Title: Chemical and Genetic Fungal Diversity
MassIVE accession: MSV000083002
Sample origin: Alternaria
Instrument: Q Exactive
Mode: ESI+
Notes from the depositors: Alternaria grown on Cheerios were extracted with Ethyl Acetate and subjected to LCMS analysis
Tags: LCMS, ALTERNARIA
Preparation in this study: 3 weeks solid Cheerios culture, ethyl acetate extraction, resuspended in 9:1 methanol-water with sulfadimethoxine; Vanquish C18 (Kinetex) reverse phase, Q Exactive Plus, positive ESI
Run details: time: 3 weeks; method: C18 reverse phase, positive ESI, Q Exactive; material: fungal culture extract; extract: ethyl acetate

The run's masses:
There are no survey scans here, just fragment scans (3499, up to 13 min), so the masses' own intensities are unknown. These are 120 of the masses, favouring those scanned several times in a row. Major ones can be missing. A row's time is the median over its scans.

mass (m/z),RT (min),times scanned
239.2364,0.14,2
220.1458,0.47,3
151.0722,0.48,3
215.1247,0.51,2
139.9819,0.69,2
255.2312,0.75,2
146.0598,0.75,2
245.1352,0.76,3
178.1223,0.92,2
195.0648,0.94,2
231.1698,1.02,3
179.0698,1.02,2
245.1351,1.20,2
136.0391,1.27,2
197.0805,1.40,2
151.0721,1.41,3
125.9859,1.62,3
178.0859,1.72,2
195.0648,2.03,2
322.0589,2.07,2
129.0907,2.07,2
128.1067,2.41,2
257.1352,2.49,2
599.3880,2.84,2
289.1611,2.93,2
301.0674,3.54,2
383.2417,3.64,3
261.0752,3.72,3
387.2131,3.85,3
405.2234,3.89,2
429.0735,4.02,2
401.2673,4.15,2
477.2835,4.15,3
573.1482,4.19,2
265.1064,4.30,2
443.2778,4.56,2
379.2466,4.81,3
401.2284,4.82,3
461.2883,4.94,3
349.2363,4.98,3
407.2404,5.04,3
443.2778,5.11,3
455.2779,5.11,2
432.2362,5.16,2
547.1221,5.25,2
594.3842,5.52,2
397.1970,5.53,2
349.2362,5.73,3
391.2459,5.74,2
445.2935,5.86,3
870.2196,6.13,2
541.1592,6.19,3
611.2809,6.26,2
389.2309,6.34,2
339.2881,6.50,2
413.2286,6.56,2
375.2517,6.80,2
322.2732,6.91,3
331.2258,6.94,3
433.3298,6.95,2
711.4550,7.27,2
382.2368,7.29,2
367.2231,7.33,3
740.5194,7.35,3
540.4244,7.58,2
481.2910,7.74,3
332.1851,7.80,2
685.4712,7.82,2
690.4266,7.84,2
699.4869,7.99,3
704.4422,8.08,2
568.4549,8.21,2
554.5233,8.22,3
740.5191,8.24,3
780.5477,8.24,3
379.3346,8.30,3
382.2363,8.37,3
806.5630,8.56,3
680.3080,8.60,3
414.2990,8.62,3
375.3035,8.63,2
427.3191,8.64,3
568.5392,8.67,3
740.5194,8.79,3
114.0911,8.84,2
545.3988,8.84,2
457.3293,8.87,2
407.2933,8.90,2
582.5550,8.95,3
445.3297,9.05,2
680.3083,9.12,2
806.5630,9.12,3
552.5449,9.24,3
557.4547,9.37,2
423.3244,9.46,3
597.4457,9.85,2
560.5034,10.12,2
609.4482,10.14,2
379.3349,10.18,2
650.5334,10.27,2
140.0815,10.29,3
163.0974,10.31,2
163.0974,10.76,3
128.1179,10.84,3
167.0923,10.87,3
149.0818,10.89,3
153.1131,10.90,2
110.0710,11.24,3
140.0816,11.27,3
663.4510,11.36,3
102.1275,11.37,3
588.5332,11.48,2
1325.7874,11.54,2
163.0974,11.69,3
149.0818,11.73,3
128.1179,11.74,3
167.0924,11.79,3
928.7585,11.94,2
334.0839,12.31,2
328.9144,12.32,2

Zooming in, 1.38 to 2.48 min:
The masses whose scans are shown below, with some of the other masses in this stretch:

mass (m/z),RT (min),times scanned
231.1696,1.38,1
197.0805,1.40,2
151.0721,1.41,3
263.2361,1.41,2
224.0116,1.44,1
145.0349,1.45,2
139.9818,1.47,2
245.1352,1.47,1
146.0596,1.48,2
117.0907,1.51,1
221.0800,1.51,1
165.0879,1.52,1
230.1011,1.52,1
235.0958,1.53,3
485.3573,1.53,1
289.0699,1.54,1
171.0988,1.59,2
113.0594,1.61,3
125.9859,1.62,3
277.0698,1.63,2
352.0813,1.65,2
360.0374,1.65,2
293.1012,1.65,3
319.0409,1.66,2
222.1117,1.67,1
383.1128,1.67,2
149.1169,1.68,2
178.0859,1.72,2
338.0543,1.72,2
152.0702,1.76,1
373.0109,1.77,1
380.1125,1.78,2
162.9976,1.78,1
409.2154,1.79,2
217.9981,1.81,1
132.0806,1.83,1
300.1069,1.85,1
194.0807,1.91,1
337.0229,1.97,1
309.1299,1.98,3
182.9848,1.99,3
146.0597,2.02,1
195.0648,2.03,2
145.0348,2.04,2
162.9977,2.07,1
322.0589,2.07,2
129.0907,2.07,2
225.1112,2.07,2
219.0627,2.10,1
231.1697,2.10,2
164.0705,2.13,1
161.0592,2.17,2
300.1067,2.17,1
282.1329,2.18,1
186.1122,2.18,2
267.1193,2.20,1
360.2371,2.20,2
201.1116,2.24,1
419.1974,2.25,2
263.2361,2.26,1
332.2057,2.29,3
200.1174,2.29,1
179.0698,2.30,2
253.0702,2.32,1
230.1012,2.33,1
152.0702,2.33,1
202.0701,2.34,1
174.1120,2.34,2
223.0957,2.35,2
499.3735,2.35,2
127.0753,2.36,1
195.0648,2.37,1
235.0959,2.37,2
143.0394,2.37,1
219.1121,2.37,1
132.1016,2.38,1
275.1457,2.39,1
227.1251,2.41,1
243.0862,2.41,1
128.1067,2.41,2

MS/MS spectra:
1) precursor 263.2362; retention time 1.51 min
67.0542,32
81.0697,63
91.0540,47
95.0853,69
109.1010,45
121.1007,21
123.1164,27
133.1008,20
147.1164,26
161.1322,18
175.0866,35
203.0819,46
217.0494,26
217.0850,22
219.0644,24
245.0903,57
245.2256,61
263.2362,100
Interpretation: Ion formula C18H31O+; adduct and structure open.
Peak formulas, by exact mass:
  67.0542 C5H7+
  81.0697 C6H9+
  91.0540 C7H7+
  95.0853 C7H11+
  109.1010 C8H13+
  123.1164 C9H15+
  133.1008 C10H13+
  147.1164 C11H15+
  161.1322 C12H17+
  245.2256 C18H29+ loss of H2O
  263.2362 precursor

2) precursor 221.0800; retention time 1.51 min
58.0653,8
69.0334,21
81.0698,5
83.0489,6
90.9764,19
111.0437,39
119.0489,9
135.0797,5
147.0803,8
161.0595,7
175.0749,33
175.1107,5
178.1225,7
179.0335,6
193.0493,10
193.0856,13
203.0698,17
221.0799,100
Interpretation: Ion formula C12H13O4+; adduct and structure open.
Peak formulas, by exact mass:
  69.0334 C4H5O+
  81.0698 C6H9+
  83.0489 C5H7O+
  111.0437 C6H7O2+
  119.0489 C8H7O+
  135.0797 C9H11O+ loss of C3H2O3
  147.0803 C10H11O+ loss of C2H2O3
  161.0595 C10H9O2+ loss of C2H4O2
  175.0749 C11H11O2+ loss of CH2O2
  179.0335 C9H7O4+ loss of C3H6
  193.0493 C10H9O4+ loss of C2H4
  193.0856 C11H13O3+ loss of CO
  203.0698 C12H11O3+ loss of H2O
  221.0799 precursor

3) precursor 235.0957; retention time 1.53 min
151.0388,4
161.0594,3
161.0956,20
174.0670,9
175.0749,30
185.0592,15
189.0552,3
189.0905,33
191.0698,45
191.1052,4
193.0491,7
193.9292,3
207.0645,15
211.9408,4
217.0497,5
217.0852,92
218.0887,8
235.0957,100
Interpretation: C13H15O4+; most likely C13H14O4 as [M+H]+. No structure assigned.
Peak formulas, by exact mass:
  161.0956 C11H13O+ loss of C2H2O3
  175.0749 C11H11O2+ loss of C2H4O2
  185.0592 C12H9O2+
  189.0905 C12H13O2+ loss of CH2O2
  191.0698 C11H11O3+ loss of C2H4O
  193.0491 C10H9O4+ loss of C3H6
  207.0645 C11H11O4+ loss of C2H4
  217.0852 C13H13O3+ loss of H2O
  235.0957 precursor

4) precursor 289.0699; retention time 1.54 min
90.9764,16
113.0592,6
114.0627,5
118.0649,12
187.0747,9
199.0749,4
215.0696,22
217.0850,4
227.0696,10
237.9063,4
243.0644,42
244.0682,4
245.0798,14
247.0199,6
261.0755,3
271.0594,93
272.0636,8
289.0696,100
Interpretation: C15H13O6+; most likely C15H12O6 as [M+H]+. No structure assigned.
Candidates for C15H12O6 [M+H]+, with the chance of each:
  Dehydroaltenusin, COc1cc(O)c2c(c1)C1=CC(=O)C(O)=CC1(C)OC2=O 30%
  COc1cc(O)c2c(c1)C1(C=C(O)C(=O)C=C1C)OC2=O 12%
  Alterlactone, COc1cc(O)c2c(c1)-c1cc(O)c(O)cc1COC2=O 7%
  COc1cc(O)c2c(c1)C(=O)C1=C(C(=O)OC(C)C1)C2=O 3%
  not listed 48%
Peak formulas, by exact mass:
  187.0747 C12H11O2+
  215.0696 C13H11O3+ loss of C2H2O3
  227.0696 C14H11O3+ loss of CH2O3
  243.0644 C14H11O4+ loss of CH2O2
  245.0798 C14H13O4+ loss of CO2
  271.0594 C15H11O5+ loss of H2O
  289.0696 precursor

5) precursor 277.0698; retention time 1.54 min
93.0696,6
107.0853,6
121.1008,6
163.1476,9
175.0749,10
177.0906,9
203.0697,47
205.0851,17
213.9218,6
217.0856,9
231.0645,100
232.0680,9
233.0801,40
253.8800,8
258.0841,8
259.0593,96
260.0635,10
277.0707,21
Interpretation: C14H13O6+; most likely C14H12O6 as [M+H]+. No structure assigned.
Peak formulas, by exact mass:
  93.0696 C7H9+
  175.0749 C11H11O2+
  177.0906 C11H13O2+ loss of C3O4
  203.0697 C12H11O3+ loss of C2H2O3
  205.0851 C12H13O3+ loss of C2O3
  231.0645 C13H11O4+ loss of CH2O2
  233.0801 C13H13O4+ loss of CO2
  259.0593 C14H11O5+ loss of H2O
  277.0707 precursor

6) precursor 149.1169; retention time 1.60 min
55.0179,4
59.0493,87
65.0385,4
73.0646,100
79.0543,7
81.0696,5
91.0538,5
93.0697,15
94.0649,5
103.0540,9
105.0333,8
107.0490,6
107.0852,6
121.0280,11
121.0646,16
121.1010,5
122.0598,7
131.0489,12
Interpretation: C7H17O3+; most likely C7H16O3 as [M+H]+. No structure assigned. Likely class: Organooxygen compounds.
Peak formulas, by exact mass:
  55.0179 C3H3O+
  59.0493 C3H7O+ loss of C4H10O2
  73.0646 C4H9O+ loss of C3H8O2
  79.0543 C6H7+
  81.0696 C6H9+

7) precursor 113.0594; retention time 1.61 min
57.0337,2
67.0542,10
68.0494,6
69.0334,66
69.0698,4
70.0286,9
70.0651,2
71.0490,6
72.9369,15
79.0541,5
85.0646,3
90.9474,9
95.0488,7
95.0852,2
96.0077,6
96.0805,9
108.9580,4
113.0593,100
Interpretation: Ion formula C6H9O2+; adduct and structure open.
Candidates for C6H10O3 [M+H-H2O]+, with the chance of each:
  (Hydroxyethyl)methacrylate, C=C(C)C(=O)OCCO 14%
  not listed 86%
Peak formulas, by exact mass:
  67.0542 C5H7+ loss of CH2O2
  69.0334 C4H5O+ loss of C2H4O
  69.0698 C5H9+ loss of CO2
  71.0490 C4H7O+ loss of C2H2O
  85.0646 C5H9O+ loss of CO
  95.0488 C6H7O+ loss of H2O
  113.0593 precursor

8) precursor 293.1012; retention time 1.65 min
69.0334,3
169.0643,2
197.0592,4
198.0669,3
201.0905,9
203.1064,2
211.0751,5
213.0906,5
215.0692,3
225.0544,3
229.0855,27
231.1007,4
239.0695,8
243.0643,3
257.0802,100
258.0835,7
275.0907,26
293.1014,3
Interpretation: [M+H]+ of Altenuene (C15H16O6); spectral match. c1(O)cc(OC)cc2c1C(=O)OC1(C)CC(O)C(O)C=C21 Stereochemistry is not determined. Belongs to Benzopyrans.
Peak formulas, by exact mass:
  69.0334 C4H5O+
  169.0643 C12H9O+
  197.0592 C13H9O2+
  201.0905 C13H13O2+ loss of C2H4O4
  203.1064 C13H15O2+ loss of C2H2O4
  211.0751 C14H11O2+
  213.0906 C14H13O2+ loss of CH4O4
  215.0692 C13H11O3+ loss of C2H6O3
  225.0544 C14H9O3+
  229.0855 C14H13O3+ loss of CH2O2 + H2O
  231.1007 C14H15O3+ loss of CH2O3
  239.0695 C15H11O3+ loss of 3 H2O
  257.0802 C15H13O4+ loss of 2 H2O
  275.0907 C15H15O5+ loss of H2O
  293.1014 precursor

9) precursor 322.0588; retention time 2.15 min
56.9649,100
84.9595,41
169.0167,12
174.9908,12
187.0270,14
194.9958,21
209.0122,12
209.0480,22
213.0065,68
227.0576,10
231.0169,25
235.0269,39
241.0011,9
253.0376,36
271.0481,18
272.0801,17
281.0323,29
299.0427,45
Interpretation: Likely calcium adduct ion: CaC13H16NO6+.

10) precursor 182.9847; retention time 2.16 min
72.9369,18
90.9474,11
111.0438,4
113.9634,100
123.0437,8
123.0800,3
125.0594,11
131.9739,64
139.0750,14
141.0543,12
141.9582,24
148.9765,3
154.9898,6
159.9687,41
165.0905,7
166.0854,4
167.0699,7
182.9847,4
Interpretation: Likely iron adduct ion: FeC5H7N2O2+. A better scan would help confirm this.

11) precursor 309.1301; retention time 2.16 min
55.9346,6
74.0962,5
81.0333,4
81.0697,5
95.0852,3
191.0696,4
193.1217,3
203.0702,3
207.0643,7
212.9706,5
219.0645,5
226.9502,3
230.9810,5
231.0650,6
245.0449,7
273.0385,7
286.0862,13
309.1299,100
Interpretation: Ion formula C14H22NaO6+; adduct and structure open. A better scan would help confirm this.

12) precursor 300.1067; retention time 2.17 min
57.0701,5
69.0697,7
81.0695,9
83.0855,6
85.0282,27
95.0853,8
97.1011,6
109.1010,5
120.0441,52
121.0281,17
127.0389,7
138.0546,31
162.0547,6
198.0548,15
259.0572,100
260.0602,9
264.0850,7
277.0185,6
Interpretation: Ion formula C13H18NO7+; adduct and structure open.
Peak formulas, by exact mass:
  57.0701 C4H9+
  69.0697 C5H9+
  81.0695 C6H9+
  83.0855 C6H11+
  85.0282 C4H5O2+
  95.0853 C7H11+
  97.1011 C7H13+
  109.1010 C8H13+
  120.0441 C7H6NO+
  121.0281 C7H5O2+
  127.0389 C6H7O3+
  138.0546 C7H8NO2+
  162.0547 C9H8NO2+
  198.0548 C12H8NO2+
  264.0850 C13H14NO5+ loss of 2 H2O

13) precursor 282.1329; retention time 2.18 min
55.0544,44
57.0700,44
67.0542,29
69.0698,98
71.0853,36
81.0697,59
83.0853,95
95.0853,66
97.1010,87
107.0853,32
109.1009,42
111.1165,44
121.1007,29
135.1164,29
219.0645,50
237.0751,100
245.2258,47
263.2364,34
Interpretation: C14H20NO5+; most likely C14H16O5 as [M+NH4]+. No structure assigned.
Candidates for C14H16O5 [M+NH4]+, with the chance of each:
  ethyl 4,6-dimethoxy-3-methyl-1-benzofuran-2-carboxylate, CCOC(=O)c1oc2cc(OC)cc(OC)c2c1C 12%
  CCOC(=O)c1c(C)oc2cc(OCC)c(O)cc12 8%
  ethyl 5,6-dimethoxy-2-methyl-1-benzofuran-3-carboxylate, CCOC(=O)c1c(C)oc2cc(OC)c(OC)cc12 8%
  not listed 72%
Peak formulas, by exact mass:
  55.0544 C4H7+
  57.0700 C4H9+
  67.0542 C5H7+
  69.0698 C5H9+
  71.0853 C5H11+
  81.0697 C6H9+
  83.0853 C6H11+
  95.0853 C7H11+
  97.1010 C7H13+
  107.0853 C8H11+
  109.1009 C8H13+
  111.1165 C8H15+
  135.1164 C10H15+
  219.0645 C12H11O4+
  237.0751 C12H13O5+ loss of C2H7N

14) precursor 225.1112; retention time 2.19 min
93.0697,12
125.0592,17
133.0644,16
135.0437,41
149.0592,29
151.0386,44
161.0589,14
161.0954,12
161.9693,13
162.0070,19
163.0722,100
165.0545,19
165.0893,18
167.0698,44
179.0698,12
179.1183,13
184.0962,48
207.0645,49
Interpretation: Ion formula C12H17O4+; adduct and structure open. A better scan would help confirm this.

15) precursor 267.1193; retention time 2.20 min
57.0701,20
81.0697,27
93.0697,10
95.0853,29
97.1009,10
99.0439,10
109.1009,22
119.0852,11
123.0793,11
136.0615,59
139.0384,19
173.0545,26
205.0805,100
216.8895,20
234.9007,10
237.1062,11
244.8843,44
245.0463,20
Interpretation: C12H20NaO5+; most likely C12H20O5 as [M+Na]+. No structure assigned. Some main peaks are unassigned, so the spectrum may be mixed.

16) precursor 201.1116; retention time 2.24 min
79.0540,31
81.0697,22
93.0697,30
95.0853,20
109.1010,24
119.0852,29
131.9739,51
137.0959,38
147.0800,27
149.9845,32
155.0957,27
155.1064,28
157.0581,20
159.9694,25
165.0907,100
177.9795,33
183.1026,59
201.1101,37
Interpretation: C10H17O4+; most likely C10H16O4 as [M+H]+. No structure assigned.
Peak formulas, by exact mass:
  79.0540 C6H7+
  81.0697 C6H9+
  93.0697 C7H9+
  95.0853 C7H11+
  109.1010 C8H13+ loss of C2H4O4
  119.0852 C9H11+
  137.0959 C9H13O+ loss of CH2O2 + H2O
  147.0800 C10H11O+ loss of 3 H2O
  155.1064 C9H15O2+ loss of CH2O2
  165.0907 C10H13O2+ loss of 2 H2O
  201.1101 precursor

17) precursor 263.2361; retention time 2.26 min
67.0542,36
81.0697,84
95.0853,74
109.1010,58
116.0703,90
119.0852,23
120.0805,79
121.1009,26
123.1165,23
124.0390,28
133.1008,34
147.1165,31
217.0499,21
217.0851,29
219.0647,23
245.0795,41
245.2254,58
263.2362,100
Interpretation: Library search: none. No formula scored well. Precursor loses H2O to 245.2254. Low-mass fragments fit 147.1165 C11H15+, 133.1008 C10H13+, 123.1165 C9H15+, 119.0852 C9H11+, 109.1010 C8H13+, 95.0853 C7H11+, 81.0697 C6H9+, 67.0542 C5H7+.

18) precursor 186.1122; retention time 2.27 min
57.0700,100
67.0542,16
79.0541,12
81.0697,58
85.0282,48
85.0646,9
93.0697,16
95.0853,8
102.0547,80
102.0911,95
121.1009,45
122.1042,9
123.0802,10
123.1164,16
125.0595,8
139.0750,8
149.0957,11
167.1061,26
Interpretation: C9H16NO3+; most likely C9H15NO3 as [M+H]+. No structure assigned.
Candidates for C9H15NO3 [M+H]+, with the chance of each:
  CC(=O)CC(=O)NC(=O)CC(C)C (in silico) 7%
  2-methyl-N-(3-oxobutanoyl)butanamide, CCC(C)C(=O)NC(=O)CC(C)=O 6%
  N-(3-oxobutanoyl)pentanamide, CCCCC(=O)NC(=O)CC(C)=O 4%
  not listed 83%
Peak formulas, by exact mass:
  57.0700 C4H9+
  67.0542 C5H7+
  79.0541 C6H7+
  81.0697 C6H9+
  85.0282 C4H5O2+
  85.0646 C5H9O+
  93.0697 C7H9+ loss of C2H7NO3
  95.0853 C7H11+ loss of C2H5NO3
  102.0547 C4H8NO2+ loss of C5H8O
  102.0911 C5H12NO+ loss of C4H4O2
  123.0802 C8H11O+ loss of CH5NO2
  125.0595 C7H9O2+ loss of C2H7NO
  139.0750 C8H11O2+ loss of CH5NO

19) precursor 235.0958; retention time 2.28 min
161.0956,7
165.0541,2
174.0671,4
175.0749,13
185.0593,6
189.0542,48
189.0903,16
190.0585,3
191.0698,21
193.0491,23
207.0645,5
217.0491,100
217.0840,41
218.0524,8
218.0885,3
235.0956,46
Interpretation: C13H15O4+; most likely C13H14O4 as [M+H]+. No structure assigned.

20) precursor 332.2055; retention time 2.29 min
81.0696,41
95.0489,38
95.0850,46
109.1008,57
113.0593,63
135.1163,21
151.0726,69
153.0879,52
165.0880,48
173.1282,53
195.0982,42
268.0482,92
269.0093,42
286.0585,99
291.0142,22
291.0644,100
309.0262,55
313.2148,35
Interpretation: Best ion formula, uncertain: C16H30NO6+. A better scan would help confirm this. Some main peaks are unassigned, so the spectrum may be mixed.

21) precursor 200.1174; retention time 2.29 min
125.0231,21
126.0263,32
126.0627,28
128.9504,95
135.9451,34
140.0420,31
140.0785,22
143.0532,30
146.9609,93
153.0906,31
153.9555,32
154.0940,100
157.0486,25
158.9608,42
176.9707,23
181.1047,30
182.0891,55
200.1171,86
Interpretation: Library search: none. No formula scored well.

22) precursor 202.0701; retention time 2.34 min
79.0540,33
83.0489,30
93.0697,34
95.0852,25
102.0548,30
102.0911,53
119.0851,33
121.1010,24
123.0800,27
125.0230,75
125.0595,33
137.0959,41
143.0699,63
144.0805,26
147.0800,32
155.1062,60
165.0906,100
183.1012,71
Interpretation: Best ion formula, uncertain: C8H12NO5+.

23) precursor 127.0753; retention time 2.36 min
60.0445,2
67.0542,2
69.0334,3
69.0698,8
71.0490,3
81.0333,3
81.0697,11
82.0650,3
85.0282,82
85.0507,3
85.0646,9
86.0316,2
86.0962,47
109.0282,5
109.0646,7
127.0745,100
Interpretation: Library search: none. No formula scored well. Precursor loses C2H2O to 85.0646, C3H6 to 85.0282, CH2O2 to 81.0697. Low-mass fragments fit 109.0646 C7H9O+, 85.0646 C5H9O+, 85.0282 C4H5O2+, 81.0697 C6H9+, 69.0698 C5H9+.

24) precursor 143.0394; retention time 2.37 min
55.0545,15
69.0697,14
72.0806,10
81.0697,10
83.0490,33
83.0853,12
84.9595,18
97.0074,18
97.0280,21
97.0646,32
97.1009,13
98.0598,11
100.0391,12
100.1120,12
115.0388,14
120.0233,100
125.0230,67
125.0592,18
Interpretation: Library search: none. No formula scored well. Low-mass fragments fit 98.0598 C5H8NO+, 97.0646 C6H9O+, 83.0490 C5H7O+, 81.0697 C6H9+, 69.0697 C5H9+.

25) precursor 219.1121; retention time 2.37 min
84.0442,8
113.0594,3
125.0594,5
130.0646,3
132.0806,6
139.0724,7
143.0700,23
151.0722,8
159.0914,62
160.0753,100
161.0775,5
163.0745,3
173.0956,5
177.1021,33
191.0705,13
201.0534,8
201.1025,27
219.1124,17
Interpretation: C12H15N2O2+; most likely C12H14N2O2 as [M+H]+. No structure assigned.
Peak formulas, by exact mass:
  84.0442 C4H6NO+
  125.0594 C7H9O2+ loss of C5H6N2
  132.0806 C9H10N+ loss of C3H5NO2
  159.0914 C10H11N2+ loss of C2H4O2
  160.0753 C10H10NO+ loss of C2H5NO
  177.1021 C10H13N2O+ loss of C2H2O
  201.1025 C12H13N2O+ loss of H2O
  219.1124 precursor

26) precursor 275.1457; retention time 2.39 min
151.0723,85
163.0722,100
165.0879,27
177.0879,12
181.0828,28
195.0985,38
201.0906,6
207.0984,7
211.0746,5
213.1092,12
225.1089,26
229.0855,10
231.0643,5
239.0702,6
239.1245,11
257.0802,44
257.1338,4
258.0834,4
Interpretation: Best ion formula, uncertain: C9H19N6O4+. This ion alone may not settle the call.
Peak formulas, by exact mass:
  163.0722 C6H7N6+
  165.0879 C6H9N6+
  177.0879 C7H9N6+
  181.0828 C6H9N6O+
  195.0985 C7H11N6O+
  207.0984 C8H11N6O+
  213.1092 C7H13N6O2+ loss of C2H6O2
  225.1089 C8H13N6O2+
  239.1245 C9H15N6O2+ loss of 2 H2O

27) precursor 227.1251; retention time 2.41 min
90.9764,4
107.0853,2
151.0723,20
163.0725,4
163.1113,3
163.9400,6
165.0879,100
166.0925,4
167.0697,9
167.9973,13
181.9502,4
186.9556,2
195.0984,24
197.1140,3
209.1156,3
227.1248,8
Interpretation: Best ion formula, uncertain: C10H20NaO4+. This spectrum alone may not be enough to confirm it.
Peak formulas, by exact mass:
  151.0723 C7H12NaO2+ loss of C3H8O2
  165.0879 C8H14NaO2+ loss of C2H6O2
  195.0984 C9H16NaO3+ loss of CH4O
  227.1248 precursor

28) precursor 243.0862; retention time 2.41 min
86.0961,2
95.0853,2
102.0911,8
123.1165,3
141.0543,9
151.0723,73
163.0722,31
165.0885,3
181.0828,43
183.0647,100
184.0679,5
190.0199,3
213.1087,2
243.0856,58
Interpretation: Best ion formula, uncertain: C11H15O6+.

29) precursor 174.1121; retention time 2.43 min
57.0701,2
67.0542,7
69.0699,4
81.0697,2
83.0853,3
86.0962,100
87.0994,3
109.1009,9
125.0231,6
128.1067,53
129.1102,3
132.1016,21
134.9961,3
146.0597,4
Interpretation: [M+H]+ of C8H15NO3; a weak lead is N-acetyl-l-leucine, CC(=O)NC(CC(C)C)C(=O)O or something close to it. Likely class: Carboxylic acids and derivatives.
Peak formulas, by exact mass:
  67.0542 C5H7+
  86.0962 C5H12N+ loss of C3H4O3
  128.1067 C7H14NO+ loss of CH2O2
  132.1016 C6H14NO2+ loss of C2H2O

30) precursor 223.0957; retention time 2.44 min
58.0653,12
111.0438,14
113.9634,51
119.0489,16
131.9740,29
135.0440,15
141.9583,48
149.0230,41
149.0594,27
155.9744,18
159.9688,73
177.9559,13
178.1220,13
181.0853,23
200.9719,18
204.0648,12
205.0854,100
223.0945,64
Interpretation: C12H15O4+; most likely C12H14O4 as [M+H]+. No structure assigned.

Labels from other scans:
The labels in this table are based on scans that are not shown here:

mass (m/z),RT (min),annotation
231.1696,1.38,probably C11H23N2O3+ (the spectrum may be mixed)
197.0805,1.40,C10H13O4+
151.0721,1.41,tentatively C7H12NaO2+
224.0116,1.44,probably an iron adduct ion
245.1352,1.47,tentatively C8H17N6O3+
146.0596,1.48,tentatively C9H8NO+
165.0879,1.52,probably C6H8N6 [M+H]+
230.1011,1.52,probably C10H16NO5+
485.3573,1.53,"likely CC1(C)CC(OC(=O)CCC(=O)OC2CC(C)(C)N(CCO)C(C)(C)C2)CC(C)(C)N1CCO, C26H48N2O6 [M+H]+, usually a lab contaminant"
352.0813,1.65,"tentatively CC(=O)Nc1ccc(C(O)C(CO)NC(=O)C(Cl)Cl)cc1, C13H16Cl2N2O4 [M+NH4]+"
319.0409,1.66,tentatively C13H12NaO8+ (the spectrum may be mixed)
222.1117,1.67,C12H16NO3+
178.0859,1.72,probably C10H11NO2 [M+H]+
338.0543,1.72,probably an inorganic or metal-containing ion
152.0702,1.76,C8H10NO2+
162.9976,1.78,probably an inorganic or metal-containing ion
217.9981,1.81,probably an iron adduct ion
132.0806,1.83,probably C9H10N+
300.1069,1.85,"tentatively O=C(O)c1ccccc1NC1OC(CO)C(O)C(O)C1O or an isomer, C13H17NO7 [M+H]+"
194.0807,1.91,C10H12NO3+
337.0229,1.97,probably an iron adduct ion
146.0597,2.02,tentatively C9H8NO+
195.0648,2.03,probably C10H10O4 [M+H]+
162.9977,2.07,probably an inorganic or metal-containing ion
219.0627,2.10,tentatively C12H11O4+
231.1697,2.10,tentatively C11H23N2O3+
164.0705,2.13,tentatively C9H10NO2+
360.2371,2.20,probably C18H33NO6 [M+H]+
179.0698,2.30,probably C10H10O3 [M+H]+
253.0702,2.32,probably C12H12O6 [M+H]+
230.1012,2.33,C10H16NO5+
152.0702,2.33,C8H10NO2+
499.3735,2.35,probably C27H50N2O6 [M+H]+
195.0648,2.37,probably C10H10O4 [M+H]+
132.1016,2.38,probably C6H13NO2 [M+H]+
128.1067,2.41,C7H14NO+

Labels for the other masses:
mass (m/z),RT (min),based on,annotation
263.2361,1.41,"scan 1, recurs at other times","C18H31O+ (perhaps background, or a peak's tail)"
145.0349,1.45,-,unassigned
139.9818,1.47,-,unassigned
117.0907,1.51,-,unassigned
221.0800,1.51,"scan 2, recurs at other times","C12H13O4+ (perhaps background, or a peak's tail)"
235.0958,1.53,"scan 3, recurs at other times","probably C13H14O4 [M+H]+ (perhaps background, or a peak's tail)"
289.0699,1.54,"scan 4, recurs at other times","probably C15H12O6 [M+H]+ (perhaps background, or a peak's tail)"
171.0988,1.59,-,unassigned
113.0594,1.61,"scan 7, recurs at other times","C6H9O2+ (perhaps background, or a peak's tail)"
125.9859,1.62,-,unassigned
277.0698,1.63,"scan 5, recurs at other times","probably C14H12O6 [M+H]+ (perhaps background, or a peak's tail)"
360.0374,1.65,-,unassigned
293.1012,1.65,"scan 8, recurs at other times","putatively Altenuene, C15H16O6 [M+H]+ (perhaps background, or a peak's tail)"
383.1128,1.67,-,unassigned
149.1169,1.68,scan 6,probably C7H16O3 [M+H]+
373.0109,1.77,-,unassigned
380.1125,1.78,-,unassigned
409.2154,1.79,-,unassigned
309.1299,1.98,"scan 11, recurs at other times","probably C14H22NaO6+ (perhaps background, or a peak's tail)"
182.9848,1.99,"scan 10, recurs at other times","probably an iron adduct ion (perhaps background, or a peak's tail)"
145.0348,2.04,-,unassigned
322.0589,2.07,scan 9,probably a calcium adduct ion
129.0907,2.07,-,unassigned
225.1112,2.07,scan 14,probably C12H17O4+
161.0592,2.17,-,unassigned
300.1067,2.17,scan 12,C13H18NO7+
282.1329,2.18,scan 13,probably C14H16O5 [M+NH4]+
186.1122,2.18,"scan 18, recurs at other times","probably C9H15NO3 [M+H]+ (perhaps background, or a peak's tail)"
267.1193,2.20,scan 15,probably C12H20O5 [M+Na]+ (the spectrum may be mixed)
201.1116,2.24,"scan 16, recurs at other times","probably C10H16O4 [M+H]+ (perhaps background, or a peak's tail)"
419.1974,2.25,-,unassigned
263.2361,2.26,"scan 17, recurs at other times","unassigned (perhaps background, or a peak's tail)"
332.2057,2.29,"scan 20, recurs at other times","tentatively C16H30NO6+ (the spectrum may be mixed) (perhaps background, or a peak's tail)"
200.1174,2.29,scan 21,unassigned
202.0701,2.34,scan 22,tentatively C8H12NO5+
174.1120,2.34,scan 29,"tentatively N-acetyl-l-leucine or an isomer, C8H15NO3 [M+H]+"
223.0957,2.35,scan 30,probably C12H14O4 [M+H]+
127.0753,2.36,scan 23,unassigned
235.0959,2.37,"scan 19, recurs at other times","probably C13H14O4 [M+H]+ (perhaps background, or a peak's tail)"
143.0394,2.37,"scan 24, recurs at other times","unassigned (perhaps background, or a peak's tail)"
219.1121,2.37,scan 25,probably C12H14N2O2 [M+H]+
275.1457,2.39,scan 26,tentatively C9H19N6O4+
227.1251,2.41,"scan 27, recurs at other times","tentatively C10H20NaO4+ (perhaps background, or a peak's tail)"
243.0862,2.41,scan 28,tentatively C11H15O6+